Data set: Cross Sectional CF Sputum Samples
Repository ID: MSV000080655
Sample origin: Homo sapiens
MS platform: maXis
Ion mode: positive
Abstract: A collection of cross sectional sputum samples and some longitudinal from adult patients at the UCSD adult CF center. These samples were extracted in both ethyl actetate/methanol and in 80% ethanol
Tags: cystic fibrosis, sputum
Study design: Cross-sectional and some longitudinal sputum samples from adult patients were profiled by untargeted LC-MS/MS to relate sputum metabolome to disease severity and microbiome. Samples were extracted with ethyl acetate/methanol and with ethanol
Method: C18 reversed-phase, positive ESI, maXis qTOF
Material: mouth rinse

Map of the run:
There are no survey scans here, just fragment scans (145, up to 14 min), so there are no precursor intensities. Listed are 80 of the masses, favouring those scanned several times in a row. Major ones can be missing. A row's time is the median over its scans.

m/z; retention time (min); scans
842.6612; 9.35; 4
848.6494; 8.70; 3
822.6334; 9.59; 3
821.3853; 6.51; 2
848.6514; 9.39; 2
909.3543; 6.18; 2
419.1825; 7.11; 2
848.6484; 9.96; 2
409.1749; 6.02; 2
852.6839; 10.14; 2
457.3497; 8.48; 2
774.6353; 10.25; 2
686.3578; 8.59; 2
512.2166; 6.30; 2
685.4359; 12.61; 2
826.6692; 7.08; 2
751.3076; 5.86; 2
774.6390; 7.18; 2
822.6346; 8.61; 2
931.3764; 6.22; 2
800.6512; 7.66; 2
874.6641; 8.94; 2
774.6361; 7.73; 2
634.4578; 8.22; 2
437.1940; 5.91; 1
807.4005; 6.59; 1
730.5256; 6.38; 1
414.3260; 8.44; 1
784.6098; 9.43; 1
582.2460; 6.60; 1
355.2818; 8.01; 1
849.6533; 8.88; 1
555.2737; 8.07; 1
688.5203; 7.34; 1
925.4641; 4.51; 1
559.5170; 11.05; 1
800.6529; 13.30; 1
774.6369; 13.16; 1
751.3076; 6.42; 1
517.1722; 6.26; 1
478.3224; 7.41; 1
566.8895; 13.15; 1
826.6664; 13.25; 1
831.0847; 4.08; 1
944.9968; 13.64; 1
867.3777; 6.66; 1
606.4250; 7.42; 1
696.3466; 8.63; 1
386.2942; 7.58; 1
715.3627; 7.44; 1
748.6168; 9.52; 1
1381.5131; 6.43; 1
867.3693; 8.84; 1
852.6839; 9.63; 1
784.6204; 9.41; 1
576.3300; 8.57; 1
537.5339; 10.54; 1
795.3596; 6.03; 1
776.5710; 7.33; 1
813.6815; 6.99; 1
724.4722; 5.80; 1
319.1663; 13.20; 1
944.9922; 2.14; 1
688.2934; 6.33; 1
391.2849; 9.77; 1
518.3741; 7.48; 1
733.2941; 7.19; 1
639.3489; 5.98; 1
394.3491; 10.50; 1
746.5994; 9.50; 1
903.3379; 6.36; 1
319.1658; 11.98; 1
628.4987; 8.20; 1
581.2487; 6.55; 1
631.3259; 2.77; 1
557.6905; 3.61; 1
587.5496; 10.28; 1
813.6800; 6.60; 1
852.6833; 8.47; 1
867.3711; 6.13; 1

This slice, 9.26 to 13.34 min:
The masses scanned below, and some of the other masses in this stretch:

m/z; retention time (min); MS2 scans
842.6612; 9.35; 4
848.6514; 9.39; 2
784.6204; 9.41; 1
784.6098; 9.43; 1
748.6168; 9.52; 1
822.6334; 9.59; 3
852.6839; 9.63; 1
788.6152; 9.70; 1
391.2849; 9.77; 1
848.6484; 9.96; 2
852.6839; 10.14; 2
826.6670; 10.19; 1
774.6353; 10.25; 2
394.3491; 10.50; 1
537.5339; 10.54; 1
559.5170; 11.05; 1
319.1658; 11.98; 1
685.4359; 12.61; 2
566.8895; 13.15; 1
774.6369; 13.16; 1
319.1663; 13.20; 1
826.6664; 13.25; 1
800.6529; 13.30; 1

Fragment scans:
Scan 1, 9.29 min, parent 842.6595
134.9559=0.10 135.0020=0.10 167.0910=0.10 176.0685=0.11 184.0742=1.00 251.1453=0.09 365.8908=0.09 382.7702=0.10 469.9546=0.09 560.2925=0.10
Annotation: Assigned product ions: 184.0742 C5H15NO4P+, 167.0910 C6H15O5+. phosphatidylcholine; PC 40:2; C48H92NO8P; [M+H]+.

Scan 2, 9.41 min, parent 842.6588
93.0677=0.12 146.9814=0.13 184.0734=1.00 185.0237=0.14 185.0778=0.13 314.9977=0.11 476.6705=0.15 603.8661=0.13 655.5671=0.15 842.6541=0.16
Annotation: Tentatively the lipid PC 40:2 (C48H92NO8P, [M+H]+). A better scan would help confirm this. Estimated probability 0.68.

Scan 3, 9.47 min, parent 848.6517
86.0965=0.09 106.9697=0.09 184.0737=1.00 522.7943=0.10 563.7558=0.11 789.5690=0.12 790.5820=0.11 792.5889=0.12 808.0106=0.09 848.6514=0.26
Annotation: Fragments: 792.5889 C46H83NO7P+, 184.0737 C5H15NO4P+, 86.0965 C5H12N+. [M+H]+ of PC O-42:6, C50H90NO7P (rule-based lipid annotation). Only the total of carbons and double bonds is known.

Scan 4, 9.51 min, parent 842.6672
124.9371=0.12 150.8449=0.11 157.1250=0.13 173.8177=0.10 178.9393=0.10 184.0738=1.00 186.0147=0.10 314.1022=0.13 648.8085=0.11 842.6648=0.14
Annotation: Lipid: PC 40:2 (C48H92NO8P, [M+H]+).

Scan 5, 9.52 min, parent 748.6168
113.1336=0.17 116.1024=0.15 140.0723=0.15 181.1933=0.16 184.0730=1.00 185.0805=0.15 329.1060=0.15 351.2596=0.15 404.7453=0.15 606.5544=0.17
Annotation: ether phosphatidylcholine; PC O-34:0; C42H86NO7P; [M+H]+.

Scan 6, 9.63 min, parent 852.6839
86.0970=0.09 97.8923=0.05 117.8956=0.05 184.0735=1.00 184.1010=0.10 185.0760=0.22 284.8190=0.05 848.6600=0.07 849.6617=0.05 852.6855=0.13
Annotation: Lipid: PC O-42:4 (C50H94NO7P, [M+H]+).

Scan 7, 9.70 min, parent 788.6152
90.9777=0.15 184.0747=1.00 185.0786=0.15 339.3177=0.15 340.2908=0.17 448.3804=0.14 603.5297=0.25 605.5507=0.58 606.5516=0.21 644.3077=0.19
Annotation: phosphatidylcholine; PC 36:1; C44H86NO8P; [M+H]+.

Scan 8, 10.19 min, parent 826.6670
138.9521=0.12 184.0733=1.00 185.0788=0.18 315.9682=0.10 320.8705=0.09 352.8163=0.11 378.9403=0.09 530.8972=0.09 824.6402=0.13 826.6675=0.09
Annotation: Lipid: PC O-40:3 (C48H92NO7P, [M+H]+).

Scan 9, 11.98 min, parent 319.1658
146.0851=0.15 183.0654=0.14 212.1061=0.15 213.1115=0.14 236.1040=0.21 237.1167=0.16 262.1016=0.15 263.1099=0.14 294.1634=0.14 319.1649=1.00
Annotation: Tentative composition C18H19N6+. A better scan would help confirm this.

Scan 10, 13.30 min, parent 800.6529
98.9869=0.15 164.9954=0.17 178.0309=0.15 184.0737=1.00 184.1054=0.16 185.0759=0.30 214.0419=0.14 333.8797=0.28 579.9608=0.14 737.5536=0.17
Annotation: Assigned product ions: 184.0737 C5H15NO4P+, 164.9954 C4H6O5P+. Level 3: PC O-38:2 | C46H90NO7P | [M+H]+.

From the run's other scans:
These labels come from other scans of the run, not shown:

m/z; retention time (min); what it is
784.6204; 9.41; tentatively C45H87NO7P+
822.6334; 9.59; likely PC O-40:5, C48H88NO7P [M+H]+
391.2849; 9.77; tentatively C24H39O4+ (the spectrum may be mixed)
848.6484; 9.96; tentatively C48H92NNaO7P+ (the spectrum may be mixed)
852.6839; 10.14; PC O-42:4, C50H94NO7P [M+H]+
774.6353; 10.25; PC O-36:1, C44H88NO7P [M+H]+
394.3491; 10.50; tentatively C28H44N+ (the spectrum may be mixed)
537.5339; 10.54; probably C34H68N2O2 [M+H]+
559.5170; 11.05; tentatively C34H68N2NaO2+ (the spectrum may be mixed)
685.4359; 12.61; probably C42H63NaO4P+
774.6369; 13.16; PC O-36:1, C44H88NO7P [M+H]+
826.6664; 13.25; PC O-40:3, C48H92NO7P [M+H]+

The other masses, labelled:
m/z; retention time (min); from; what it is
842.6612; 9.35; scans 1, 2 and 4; PC 40:2, C48H92NO8P [M+H]+
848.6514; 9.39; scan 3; PC O-42:6, C50H90NO7P [M+H]+
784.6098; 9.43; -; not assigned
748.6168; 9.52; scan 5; PC O-34:0, C42H86NO7P [M+H]+
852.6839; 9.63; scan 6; PC O-42:4, C50H94NO7P [M+H]+
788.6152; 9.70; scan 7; PC 36:1, C44H86NO8P [M+H]+
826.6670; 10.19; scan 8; PC O-40:3, C48H92NO7P [M+H]+
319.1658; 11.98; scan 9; tentatively C18H19N6+
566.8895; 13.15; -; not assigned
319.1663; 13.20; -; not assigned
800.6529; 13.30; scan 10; PC O-38:2, C46H90NO7P [M+H]+